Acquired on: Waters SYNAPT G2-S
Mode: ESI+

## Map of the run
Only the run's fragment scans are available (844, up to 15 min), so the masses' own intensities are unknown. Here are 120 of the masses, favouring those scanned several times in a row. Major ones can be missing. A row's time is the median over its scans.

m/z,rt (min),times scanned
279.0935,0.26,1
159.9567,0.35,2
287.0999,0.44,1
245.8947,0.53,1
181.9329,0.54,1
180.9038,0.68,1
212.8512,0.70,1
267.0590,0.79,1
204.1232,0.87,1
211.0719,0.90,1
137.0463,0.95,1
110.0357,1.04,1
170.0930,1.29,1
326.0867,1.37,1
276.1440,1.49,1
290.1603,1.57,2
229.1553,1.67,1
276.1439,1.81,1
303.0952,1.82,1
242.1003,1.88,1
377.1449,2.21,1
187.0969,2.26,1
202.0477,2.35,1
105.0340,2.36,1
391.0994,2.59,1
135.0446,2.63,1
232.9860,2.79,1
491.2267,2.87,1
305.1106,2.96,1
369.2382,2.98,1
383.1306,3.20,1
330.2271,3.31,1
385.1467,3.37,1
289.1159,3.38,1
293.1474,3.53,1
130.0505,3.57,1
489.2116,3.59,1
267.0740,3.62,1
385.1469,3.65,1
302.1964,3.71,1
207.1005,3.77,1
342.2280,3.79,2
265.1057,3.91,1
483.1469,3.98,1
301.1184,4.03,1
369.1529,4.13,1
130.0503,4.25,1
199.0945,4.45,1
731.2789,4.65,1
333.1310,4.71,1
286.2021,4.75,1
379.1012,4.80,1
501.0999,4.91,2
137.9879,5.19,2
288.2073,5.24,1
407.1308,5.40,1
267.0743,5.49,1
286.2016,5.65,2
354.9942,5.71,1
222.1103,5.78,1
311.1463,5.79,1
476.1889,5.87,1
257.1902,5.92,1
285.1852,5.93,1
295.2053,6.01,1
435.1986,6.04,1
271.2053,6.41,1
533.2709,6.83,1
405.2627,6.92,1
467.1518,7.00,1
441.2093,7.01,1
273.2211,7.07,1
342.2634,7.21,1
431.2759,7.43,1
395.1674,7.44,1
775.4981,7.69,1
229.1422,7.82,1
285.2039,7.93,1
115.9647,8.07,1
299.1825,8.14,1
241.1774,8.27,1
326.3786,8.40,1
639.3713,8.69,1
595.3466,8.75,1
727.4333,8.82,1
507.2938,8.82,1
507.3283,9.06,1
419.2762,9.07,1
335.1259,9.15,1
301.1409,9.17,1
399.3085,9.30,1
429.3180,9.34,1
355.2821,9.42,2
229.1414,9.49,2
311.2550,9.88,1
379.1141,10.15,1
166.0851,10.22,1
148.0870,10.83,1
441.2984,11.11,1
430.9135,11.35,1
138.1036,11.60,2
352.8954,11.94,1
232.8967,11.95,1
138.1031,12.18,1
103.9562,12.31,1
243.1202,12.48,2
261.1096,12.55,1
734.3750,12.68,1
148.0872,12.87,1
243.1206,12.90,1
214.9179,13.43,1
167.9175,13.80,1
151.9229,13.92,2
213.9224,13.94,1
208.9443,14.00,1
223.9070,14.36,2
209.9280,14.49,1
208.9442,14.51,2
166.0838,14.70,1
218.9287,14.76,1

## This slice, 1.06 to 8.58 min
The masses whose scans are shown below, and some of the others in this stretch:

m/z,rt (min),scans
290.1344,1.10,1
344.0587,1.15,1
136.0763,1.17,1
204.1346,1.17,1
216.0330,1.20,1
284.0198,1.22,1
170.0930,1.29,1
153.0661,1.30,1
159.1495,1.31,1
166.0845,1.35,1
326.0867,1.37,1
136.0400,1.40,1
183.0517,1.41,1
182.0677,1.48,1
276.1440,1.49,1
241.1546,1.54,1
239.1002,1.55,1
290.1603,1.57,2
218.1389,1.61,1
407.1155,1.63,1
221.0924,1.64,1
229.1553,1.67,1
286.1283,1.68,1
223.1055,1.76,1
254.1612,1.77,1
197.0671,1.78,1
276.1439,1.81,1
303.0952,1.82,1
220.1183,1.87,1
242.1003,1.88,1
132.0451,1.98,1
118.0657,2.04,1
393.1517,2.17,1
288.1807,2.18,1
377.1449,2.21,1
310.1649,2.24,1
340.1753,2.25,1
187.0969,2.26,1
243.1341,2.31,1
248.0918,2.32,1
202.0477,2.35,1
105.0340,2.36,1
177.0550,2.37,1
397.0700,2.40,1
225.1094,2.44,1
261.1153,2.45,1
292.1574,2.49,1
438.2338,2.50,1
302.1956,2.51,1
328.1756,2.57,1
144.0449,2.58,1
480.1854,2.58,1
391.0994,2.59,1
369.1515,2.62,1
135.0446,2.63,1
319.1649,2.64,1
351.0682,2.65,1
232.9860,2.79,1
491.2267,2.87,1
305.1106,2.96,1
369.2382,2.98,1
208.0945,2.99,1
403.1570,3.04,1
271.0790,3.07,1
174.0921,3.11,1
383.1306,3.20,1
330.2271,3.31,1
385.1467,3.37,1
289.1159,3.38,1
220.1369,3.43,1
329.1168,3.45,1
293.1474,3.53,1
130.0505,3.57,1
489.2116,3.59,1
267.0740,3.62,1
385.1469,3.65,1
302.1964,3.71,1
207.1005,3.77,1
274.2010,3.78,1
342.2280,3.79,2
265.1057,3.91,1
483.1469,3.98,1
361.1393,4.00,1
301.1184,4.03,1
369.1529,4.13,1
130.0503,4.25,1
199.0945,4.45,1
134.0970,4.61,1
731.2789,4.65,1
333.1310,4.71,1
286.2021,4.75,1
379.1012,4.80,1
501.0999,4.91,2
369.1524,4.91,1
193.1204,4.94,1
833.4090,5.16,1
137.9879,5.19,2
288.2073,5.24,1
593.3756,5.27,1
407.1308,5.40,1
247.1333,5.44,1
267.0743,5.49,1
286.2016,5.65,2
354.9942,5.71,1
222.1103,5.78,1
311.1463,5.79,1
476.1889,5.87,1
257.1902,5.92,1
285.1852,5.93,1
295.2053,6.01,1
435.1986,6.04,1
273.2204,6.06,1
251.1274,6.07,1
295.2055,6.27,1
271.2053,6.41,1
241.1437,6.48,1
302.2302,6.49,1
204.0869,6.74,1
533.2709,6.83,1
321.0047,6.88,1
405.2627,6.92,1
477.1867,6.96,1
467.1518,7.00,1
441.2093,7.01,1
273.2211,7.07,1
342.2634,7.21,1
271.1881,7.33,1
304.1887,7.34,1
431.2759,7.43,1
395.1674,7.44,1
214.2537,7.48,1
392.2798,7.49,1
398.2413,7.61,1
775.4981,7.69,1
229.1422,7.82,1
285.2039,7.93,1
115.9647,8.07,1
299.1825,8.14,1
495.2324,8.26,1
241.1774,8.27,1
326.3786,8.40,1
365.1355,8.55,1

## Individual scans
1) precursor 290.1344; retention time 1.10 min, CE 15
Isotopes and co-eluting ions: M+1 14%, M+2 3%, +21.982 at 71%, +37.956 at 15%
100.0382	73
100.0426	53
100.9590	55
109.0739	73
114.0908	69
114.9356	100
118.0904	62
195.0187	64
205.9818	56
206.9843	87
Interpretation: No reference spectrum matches. No confident formula.

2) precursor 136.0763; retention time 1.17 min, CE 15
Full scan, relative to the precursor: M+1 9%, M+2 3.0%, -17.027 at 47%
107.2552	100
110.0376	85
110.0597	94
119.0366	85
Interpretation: Tentative composition C8H10NO+. Much of the strong signal is not assigned to this ion.

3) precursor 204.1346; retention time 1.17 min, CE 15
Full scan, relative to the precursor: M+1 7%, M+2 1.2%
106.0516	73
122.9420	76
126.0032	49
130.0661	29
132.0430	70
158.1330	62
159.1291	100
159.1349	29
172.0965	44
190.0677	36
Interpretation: Tentative composition C8H18N3O3+. This spectrum alone may not be enough to confirm it. Much of the strong signal is not assigned to this ion.

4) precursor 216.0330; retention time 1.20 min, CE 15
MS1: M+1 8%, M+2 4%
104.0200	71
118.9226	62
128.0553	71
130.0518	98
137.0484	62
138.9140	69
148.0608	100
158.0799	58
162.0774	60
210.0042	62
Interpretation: Tentative composition C8H10NO4S+. Possibly formed in the source. Much of the strong signal is not assigned to this ion.

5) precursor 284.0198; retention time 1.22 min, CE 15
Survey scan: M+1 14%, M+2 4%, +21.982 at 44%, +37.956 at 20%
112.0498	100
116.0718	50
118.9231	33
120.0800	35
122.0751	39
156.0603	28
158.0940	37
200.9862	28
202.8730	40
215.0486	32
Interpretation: Composition C9H11NNaO6S+; not identified further. Another ion of the same compound would help confirm this. Much of the strong signal is not assigned to this ion.

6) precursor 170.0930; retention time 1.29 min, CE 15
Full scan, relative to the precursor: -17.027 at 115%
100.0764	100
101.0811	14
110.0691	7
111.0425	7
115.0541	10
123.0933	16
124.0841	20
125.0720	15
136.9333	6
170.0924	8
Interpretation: Likely formula C7H11N3O2 ([M+H]+, ion C7H12N3O2+). This scan alone may not settle the call.
Peak formulas, by exact mass:
100.0764 = C5H10NO+
125.0720 = C6H9N2O+
170.0924 = C7H12N3O2+ precursor

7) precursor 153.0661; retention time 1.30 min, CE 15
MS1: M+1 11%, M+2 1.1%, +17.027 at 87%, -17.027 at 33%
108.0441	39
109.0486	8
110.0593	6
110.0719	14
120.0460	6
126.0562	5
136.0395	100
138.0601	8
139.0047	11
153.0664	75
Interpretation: [M+H]+ of C7H8N2O2, probably N1-Methyl-2-pyridone-5-carboxamide, Cn1cc(C(N)=O)ccc1=O.
Candidates for C7H8N2O2 [M+H]+, with the chance of each:
N1-Methyl-2-pyridone-5-carboxamide, Cn1cc(C(N)=O)ccc1=O: 0.81
something else: 0.19
Peak formulas, by exact mass:
108.0441 = C6H6NO+
110.0593 = C6H8NO+
126.0562 = C6H8NO2+
136.0395 = C7H6NO2+
153.0664 = C7H9N2O2+ precursor

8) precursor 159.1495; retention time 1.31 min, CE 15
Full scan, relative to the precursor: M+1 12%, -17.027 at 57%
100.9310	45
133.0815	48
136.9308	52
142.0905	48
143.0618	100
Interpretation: Tentative composition C8H19N2O+. Much of the strong signal is not assigned to this ion.

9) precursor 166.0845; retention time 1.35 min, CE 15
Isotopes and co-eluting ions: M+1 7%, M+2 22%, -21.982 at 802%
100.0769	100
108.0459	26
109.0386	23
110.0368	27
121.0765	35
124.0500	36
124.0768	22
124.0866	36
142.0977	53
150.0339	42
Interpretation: Tentative composition C9H12NO2+. This scan alone may not settle the call. Much of the strong signal is not assigned to this ion.

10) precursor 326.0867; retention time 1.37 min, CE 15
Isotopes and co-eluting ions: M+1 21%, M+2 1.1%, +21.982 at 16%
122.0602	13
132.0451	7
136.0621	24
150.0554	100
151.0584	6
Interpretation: Likely formula C14H15NO8 ([M+H]+, ion C14H16NO8+).
Peak formulas, by exact mass:
122.0602 = C7H8NO+
132.0451 = C8H6NO+
150.0554 = C8H8NO2+

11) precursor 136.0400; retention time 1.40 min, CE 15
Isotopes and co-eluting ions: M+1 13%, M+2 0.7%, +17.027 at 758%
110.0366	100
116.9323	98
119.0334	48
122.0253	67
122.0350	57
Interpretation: Tentative composition C7H6NO2+.

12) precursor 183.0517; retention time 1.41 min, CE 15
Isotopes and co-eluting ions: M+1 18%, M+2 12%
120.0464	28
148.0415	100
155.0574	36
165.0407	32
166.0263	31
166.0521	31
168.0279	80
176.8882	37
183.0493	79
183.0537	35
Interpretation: Tentative composition C6H7N4O3+. Much of the strong signal is not assigned to this ion.

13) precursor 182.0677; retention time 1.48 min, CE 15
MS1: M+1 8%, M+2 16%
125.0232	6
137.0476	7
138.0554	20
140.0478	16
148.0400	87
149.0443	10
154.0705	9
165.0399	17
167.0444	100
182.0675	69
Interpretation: Composition C6H8N5O2+; not identified further. This scan alone may not settle the call.

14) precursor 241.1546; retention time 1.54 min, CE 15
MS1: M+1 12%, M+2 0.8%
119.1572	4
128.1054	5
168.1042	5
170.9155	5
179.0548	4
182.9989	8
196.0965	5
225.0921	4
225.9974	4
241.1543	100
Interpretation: Tentative composition C12H21N2O3+. This scan alone may not settle the call.

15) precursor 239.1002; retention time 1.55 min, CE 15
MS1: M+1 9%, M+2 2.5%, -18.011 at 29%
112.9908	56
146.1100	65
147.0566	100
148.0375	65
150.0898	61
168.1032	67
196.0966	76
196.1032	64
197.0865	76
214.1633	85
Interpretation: Tentative composition C11H15N2O4+. Another ion of the same compound would help confirm this. Much of the strong signal is not assigned to this ion.

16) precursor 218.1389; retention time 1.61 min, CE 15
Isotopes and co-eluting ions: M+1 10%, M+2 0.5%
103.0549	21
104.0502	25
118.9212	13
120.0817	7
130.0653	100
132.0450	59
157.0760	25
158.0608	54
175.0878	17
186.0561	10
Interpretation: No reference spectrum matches. No confident formula.

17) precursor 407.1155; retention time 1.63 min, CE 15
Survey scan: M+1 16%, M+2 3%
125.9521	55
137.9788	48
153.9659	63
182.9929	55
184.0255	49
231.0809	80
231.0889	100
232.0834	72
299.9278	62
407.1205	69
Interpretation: Tentative composition C14H24NaO12+. This scan alone may not settle the call. Much of the strong signal is not assigned to this ion.

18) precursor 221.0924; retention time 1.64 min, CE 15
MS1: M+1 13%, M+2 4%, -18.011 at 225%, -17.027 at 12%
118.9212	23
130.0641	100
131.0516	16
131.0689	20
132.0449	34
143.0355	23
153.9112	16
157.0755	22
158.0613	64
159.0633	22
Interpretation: Tentative composition C11H13N2O3+.
Peak formulas, by exact mass:
130.0641 = C9H8N+
132.0449 = C8H6NO+
157.0755 = C10H9N2+
158.0613 = C10H8NO+

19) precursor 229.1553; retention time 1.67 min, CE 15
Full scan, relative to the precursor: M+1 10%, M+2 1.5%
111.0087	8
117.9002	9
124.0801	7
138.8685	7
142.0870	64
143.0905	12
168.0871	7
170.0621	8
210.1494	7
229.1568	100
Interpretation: [M]+ of C11H21N2O3; best candidate, uncertain: Tmap, CC(C(=O)N1CCCC1C(=O)[O-])[N+](C)(C)C. This scan alone may not settle the call.
Candidates for C11H20N2O3 [M]+, with the chance of each:
Tmap, CC(C(=O)N1CCCC1C(=O)[O-])[N+](C)(C)C: 0.63
something else: 0.37
Peak formulas, by exact mass:
111.0087 = C5H3O3+
142.0870 = C7H12NO2+
229.1568 = C11H21N2O3+ precursor

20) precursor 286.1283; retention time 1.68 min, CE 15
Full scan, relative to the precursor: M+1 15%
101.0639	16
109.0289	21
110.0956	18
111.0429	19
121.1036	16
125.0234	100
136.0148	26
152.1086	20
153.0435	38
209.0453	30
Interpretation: Tentative composition C13H20NO6+.
Peak formulas, by exact mass:
109.0289 = C6H5O2+
110.0956 = C7H12N+
111.0429 = C6H7O2+
125.0234 = C6H5O3+
152.1086 = C9H14NO+
209.0453 = C10H9O5+

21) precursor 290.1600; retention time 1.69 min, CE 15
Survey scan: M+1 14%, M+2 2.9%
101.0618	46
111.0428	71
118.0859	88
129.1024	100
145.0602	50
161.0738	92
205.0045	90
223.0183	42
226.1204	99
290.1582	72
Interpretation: Tentative composition C13H24NO6+. This scan alone may not settle the call. Much of the strong signal is not assigned to this ion.

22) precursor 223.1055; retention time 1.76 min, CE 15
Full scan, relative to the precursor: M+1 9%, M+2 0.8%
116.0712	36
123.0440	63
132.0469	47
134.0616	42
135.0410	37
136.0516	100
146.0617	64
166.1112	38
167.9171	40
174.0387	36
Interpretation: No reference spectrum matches. No confident formula. Fragments with one fitting formula: 116.0712 C5H10NO2+.

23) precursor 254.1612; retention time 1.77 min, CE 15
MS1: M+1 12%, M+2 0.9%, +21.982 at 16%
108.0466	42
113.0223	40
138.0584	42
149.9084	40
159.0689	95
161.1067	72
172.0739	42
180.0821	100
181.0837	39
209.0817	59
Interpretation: Composition C11H20N5O2+; not identified further. This scan alone may not settle the call. Much of the strong signal is not assigned to this ion.

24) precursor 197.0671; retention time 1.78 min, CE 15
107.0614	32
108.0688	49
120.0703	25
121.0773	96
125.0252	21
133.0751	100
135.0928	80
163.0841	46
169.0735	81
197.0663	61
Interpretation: Tentative composition C7H9N4O3+. This scan alone may not settle the call. Much of the strong signal is not assigned to this ion.

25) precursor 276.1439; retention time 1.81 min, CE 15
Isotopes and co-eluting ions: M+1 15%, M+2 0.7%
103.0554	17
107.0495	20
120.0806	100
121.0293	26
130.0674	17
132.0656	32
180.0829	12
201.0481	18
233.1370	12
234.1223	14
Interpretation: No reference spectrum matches. Candidate ion formulas, none certain: C12H22NO6+, score 0.55. The first would be C12H21NO6 as [M+H]+. If C12H22NO6+: peaks explained: 233.1370 C11H21O5+, 132.0656 C5H10NO3+, 121.0293 C7H5O2+, 120.0806 C8H10N+, 107.0495 C7H7O+, 103.0554 C8H7+. Mass differences fit HNCO to 233.1370.

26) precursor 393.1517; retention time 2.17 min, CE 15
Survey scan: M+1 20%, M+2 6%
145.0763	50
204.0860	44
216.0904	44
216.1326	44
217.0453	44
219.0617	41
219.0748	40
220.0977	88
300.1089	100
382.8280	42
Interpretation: [M+H]+ of C16H20N6O6; best candidate, uncertain: COC(=O)NC(C(=O)OC)C(O)Cc1c(C)nc2n(C)c3nc[nH]c3c(=O)n12. This scan alone may not settle the call.
Candidates for C16H20N6O6 [M+H]+, with the chance of each:
COC(=O)NC(C(=O)OC)C(O)Cc1c(C)nc2n(C)c3nc[nH]c3c(=O)n12: 0.61
something else: 0.39
Peak formulas, by exact mass:
145.0763 = C9H9N2+
204.0860 = C8H14NO5+
220.0977 = C12H14NO3+
300.1089 = C14H14N5O3+

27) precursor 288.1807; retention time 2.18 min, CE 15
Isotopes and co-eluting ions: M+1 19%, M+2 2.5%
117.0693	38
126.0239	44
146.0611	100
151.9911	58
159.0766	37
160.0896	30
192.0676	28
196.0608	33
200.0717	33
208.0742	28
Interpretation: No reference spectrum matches. No confident formula.

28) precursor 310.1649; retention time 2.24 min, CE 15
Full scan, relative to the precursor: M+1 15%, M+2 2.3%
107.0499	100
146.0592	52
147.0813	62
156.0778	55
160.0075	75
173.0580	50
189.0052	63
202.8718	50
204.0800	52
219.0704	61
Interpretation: Composition C16H24NO5+; not identified further. This scan alone may not settle the call. Much of the strong signal is not assigned to this ion.

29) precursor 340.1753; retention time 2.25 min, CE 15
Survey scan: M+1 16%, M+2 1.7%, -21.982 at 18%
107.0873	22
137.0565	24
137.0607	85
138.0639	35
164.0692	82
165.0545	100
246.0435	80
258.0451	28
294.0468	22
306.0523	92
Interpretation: Tentative composition C17H26NO6+. This scan alone may not settle the call. Much of the strong signal is not assigned to this ion.

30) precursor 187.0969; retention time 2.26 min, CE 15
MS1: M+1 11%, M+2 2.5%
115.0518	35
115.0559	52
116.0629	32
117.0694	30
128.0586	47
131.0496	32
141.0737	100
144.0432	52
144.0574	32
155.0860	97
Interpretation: Tentative composition C9H15O4+. Possibly formed in the source. Much of the strong signal is not assigned to this ion.

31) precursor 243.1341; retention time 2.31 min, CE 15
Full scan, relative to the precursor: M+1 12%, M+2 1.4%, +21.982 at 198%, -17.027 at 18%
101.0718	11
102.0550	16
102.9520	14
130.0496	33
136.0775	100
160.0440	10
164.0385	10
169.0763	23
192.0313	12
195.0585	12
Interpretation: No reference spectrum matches. No confident formula. Fragments with one fitting formula: 102.0550 C4H8NO2+, 101.0718 C4H9N2O+.

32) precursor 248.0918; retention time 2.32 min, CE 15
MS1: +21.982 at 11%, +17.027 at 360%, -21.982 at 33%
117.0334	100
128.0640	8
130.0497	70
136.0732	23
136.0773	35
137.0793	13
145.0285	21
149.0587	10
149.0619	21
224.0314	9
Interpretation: Tentative composition C13H14NO4+.
Peak formulas, by exact mass:
117.0334 = C8H5O+
130.0497 = C5H8NO3+
145.0285 = C9H5O2+
149.0587 = C9H9O2+

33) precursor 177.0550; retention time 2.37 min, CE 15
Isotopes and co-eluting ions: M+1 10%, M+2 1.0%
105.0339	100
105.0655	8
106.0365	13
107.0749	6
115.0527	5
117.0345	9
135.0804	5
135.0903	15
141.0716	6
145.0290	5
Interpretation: Tentative composition C10H9O3+. This scan alone may not settle the call.
Peak formulas, by exact mass:
105.0339 = C7H5O+
117.0345 = C8H5O+
145.0290 = C9H5O2+

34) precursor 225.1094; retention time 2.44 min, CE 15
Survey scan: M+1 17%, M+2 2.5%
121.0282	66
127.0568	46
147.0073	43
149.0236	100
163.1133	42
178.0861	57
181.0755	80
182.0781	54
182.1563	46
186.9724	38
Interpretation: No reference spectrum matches. No confident formula.

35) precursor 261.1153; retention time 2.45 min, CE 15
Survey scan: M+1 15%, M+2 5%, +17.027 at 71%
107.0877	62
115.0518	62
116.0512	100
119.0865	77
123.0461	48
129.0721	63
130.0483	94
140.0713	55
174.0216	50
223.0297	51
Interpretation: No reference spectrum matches. No confident formula. Mass differences fit C5H8O4 to 129.0721. Fragments with one fitting formula: 119.0865 C9H11+.

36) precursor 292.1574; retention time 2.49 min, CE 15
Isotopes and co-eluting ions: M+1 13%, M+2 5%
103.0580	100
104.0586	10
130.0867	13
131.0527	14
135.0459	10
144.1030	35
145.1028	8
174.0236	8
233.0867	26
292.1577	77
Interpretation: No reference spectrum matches. Candidate ion formulas, none certain: C13H26NO4S+, score 0.32. Fragments with one fitting formula: 144.1030 C7H14NO2+.

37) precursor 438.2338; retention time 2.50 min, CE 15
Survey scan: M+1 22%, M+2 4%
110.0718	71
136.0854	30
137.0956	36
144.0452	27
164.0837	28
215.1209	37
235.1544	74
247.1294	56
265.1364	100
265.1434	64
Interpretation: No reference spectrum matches. No confident formula. Mass differences fit C8H13NO5 to 235.1544.

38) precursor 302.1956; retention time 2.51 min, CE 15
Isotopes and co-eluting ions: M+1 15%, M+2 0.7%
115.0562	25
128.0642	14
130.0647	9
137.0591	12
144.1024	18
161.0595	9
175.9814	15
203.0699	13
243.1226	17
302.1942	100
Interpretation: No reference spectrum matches. No confident formula. Mass differences fit C3H9N to 243.1226.

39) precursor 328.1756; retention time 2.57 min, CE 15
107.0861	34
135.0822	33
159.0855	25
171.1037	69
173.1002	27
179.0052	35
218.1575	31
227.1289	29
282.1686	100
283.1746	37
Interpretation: Tentative composition C16H26NO6+. This scan alone may not settle the call. Much of the strong signal is not assigned to this ion.

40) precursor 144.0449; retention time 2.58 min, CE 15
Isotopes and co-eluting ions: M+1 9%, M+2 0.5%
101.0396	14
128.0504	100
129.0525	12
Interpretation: Tentative composition C9H6NO+.

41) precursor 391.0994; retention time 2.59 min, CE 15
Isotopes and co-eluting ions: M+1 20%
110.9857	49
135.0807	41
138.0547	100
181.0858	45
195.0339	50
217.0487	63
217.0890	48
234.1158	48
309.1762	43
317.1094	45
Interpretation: Tentative composition C17H20NaO9+. This scan alone may not settle the call. Much of the strong signal is not assigned to this ion.

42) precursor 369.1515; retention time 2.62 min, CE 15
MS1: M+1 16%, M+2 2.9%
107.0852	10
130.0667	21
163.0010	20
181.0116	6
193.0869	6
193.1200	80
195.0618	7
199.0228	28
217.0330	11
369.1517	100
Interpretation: Tentative composition C16H26NaO8+.
Peak formulas, by exact mass:
107.0852 = C8H11+
163.0010 = C6H4NaO4+
181.0116 = C6H6NaO5+
193.0869 = C11H13O3+
193.1200 = C10H18NaO2+
195.0618 = C8H12NaO4+
369.1517 = C16H26NaO8+ precursor

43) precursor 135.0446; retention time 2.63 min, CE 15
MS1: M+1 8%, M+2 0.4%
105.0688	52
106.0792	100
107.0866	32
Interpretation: Tentative composition C8H7O2+. This scan alone may not settle the call. Much of the strong signal is not assigned to this ion.

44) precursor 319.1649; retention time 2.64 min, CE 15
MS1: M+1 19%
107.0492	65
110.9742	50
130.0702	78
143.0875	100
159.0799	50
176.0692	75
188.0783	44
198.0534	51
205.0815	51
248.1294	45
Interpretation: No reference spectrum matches. No confident formula.

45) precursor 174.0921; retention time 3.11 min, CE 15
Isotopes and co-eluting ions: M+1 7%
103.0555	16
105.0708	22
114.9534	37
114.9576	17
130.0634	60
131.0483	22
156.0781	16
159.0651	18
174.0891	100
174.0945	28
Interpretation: Tentative composition C11H12NO+. This scan alone may not settle the call.

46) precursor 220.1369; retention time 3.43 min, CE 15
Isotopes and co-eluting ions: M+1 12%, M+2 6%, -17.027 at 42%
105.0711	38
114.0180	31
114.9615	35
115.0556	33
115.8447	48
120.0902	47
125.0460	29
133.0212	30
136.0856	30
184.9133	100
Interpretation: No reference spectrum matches. No confident formula.

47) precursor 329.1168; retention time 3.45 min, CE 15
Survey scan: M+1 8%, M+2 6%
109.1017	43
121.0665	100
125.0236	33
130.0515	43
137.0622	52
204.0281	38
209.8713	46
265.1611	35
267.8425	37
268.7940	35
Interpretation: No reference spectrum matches. No confident formula. Fragments with one fitting formula: 109.1017 C8H13+.

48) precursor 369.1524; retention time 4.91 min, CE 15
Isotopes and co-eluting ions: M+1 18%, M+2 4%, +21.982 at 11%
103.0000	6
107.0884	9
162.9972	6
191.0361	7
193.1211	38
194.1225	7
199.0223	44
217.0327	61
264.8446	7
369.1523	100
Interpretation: Tentative composition C16H26NaO8+.
Peak formulas, by exact mass:
193.1211 = C10H18NaO2+
369.1523 = C16H26NaO8+ precursor

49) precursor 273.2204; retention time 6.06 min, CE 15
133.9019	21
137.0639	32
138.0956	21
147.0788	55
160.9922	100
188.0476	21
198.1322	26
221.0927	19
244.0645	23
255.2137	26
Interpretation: Tentative composition C19H29O+. Much of the strong signal is not assigned to this ion. The spectrum may be mixed.

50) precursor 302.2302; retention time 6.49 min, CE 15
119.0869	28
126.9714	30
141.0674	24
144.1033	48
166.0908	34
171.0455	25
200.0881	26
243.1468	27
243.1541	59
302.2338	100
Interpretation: Tentative composition C16H32NO4+. This scan alone may not settle the call. Much of the strong signal is not assigned to this ion. The spectrum may be mixed.

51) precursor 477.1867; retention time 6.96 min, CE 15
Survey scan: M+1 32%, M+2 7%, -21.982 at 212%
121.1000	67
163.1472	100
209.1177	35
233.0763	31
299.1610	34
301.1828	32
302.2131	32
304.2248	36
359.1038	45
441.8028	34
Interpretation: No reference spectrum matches. No confident formula.

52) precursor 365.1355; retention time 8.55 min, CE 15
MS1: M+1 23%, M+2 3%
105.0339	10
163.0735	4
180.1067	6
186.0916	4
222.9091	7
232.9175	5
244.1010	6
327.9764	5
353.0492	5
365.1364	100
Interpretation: [M+Na]+ of C20H22O5; best candidate, uncertain: Di(propylene glycol) dibenzoate, CC(COCC(C)OC(=O)c1ccccc1)OC(=O)c1ccccc1.

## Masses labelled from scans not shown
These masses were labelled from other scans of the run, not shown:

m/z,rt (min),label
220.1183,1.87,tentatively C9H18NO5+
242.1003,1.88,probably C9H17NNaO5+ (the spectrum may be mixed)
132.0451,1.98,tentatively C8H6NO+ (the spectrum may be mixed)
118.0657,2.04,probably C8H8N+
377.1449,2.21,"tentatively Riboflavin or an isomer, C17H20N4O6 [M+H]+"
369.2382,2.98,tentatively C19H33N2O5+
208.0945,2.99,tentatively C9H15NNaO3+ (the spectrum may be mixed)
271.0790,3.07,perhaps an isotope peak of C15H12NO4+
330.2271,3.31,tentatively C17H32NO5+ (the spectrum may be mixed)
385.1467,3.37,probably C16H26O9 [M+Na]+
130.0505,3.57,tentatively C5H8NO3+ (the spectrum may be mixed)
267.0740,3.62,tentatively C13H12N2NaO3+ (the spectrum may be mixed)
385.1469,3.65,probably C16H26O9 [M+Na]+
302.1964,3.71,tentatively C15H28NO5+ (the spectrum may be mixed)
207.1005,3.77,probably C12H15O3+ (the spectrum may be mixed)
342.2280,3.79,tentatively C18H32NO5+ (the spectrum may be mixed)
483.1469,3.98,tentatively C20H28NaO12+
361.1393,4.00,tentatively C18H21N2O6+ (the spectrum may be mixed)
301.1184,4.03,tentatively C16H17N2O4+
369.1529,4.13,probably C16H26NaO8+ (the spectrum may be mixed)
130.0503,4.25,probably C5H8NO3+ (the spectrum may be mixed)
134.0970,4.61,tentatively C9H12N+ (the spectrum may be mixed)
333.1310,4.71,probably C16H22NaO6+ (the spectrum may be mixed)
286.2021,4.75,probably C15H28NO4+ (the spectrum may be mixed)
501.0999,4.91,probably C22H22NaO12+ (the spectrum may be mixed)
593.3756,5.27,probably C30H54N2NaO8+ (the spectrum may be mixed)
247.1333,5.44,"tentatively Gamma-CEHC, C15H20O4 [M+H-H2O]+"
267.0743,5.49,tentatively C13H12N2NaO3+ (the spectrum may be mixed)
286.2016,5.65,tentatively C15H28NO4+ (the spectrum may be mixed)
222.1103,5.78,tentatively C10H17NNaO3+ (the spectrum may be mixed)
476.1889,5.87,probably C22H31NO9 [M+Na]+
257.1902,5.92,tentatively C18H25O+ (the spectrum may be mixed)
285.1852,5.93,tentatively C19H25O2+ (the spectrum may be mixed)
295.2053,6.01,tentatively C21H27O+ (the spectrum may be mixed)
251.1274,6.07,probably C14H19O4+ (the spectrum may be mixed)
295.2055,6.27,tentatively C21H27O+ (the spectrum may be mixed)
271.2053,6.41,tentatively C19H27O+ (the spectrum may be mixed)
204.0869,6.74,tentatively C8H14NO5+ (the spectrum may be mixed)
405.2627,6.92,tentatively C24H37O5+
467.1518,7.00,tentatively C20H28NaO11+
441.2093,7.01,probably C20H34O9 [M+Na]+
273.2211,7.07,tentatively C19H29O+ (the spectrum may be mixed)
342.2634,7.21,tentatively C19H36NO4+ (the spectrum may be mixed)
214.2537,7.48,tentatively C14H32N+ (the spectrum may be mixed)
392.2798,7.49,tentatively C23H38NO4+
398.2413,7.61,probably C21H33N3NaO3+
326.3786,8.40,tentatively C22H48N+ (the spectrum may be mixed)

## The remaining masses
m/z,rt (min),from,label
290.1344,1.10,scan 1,unknown
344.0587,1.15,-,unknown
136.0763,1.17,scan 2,tentatively C8H10NO+ (the spectrum may be mixed)
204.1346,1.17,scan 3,tentatively C8H18N3O3+ (the spectrum may be mixed)
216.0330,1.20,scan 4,tentatively C8H10NO4S+ (the spectrum may be mixed)
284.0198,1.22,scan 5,probably C9H11NNaO6S+ (the spectrum may be mixed)
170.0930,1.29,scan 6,probably C7H11N3O2 [M+H]+
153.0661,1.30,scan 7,"likely N1-Methyl-2-pyridone-5-carboxamide, C7H8N2O2 [M+H]+"
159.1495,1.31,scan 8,tentatively C8H19N2O+ (the spectrum may be mixed)
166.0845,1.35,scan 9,tentatively C9H12NO2+ (the spectrum may be mixed)
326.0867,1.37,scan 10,probably C14H15NO8 [M+H]+
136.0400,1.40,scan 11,tentatively C7H6NO2+
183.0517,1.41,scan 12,tentatively C6H7N4O3+ (the spectrum may be mixed)
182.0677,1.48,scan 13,probably C6H8N5O2+
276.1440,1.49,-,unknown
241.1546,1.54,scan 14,tentatively C12H21N2O3+
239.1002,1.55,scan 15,tentatively C11H15N2O4+ (the spectrum may be mixed)
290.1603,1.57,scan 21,tentatively C13H24NO6+ (the spectrum may be mixed)
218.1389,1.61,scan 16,unknown
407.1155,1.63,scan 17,tentatively C14H24NaO12+ (the spectrum may be mixed)
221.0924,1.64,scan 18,tentatively C11H13N2O3+
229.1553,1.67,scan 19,"tentatively Tmap, C11H21N2O3 [M]+"
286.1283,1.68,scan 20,tentatively C13H20NO6+
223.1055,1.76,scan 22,unknown
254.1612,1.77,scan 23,probably C11H20N5O2+ (the spectrum may be mixed)
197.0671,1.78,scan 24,tentatively C7H9N4O3+ (the spectrum may be mixed)
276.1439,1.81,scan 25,unknown
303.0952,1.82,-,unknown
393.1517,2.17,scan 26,"tentatively COC(=O)NC(C(=O)OC)C(O)Cc1c(C)nc2n(C)c3nc[nH]c3c(=O)n12, C16H20N6O6 [M+H]+"
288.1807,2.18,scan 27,unknown
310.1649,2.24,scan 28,probably C16H24NO5+ (the spectrum may be mixed)
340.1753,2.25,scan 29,tentatively C17H26NO6+ (the spectrum may be mixed)
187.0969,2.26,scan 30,tentatively C9H15O4+ (the spectrum may be mixed)
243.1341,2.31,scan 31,unknown
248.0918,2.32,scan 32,tentatively C13H14NO4+
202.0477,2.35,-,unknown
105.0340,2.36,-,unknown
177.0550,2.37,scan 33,tentatively C10H9O3+
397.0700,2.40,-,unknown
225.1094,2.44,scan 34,unknown
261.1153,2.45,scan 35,unknown
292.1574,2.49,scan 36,unknown
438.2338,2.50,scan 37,unknown
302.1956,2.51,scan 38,unknown
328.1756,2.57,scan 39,tentatively C16H26NO6+ (the spectrum may be mixed)
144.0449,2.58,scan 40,tentatively C9H6NO+
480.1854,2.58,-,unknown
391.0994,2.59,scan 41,tentatively C17H20NaO9+ (the spectrum may be mixed)
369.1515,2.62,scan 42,tentatively C16H26NaO8+
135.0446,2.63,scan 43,tentatively C8H7O2+ (the spectrum may be mixed)
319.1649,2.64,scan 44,unknown
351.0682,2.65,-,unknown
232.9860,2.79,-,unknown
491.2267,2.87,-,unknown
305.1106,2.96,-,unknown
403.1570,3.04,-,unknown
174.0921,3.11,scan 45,tentatively C11H12NO+
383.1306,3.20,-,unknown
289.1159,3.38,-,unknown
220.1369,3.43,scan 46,unknown
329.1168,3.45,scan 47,unknown
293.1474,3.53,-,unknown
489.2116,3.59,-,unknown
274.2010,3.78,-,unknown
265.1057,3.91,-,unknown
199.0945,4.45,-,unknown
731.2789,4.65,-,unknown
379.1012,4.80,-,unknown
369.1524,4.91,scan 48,tentatively C16H26NaO8+
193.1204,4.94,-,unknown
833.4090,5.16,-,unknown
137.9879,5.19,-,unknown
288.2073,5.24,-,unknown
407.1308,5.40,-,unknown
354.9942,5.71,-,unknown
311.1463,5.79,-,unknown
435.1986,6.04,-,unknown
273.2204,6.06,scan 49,tentatively C19H29O+ (the spectrum may be mixed)
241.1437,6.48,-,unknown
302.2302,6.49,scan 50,tentatively C16H32NO4+ (the spectrum may be mixed)
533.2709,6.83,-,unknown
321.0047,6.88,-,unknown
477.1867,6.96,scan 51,unknown
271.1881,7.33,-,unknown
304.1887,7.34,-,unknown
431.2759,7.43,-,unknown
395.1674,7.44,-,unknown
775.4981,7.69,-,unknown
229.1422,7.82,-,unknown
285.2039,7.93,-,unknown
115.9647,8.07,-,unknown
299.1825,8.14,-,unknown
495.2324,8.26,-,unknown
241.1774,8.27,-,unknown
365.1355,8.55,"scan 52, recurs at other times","tentatively Di(propylene glycol) dibenzoate, C20H22O5 [M+Na]+, usually a lab contaminant (perhaps background, or a peak's tail)"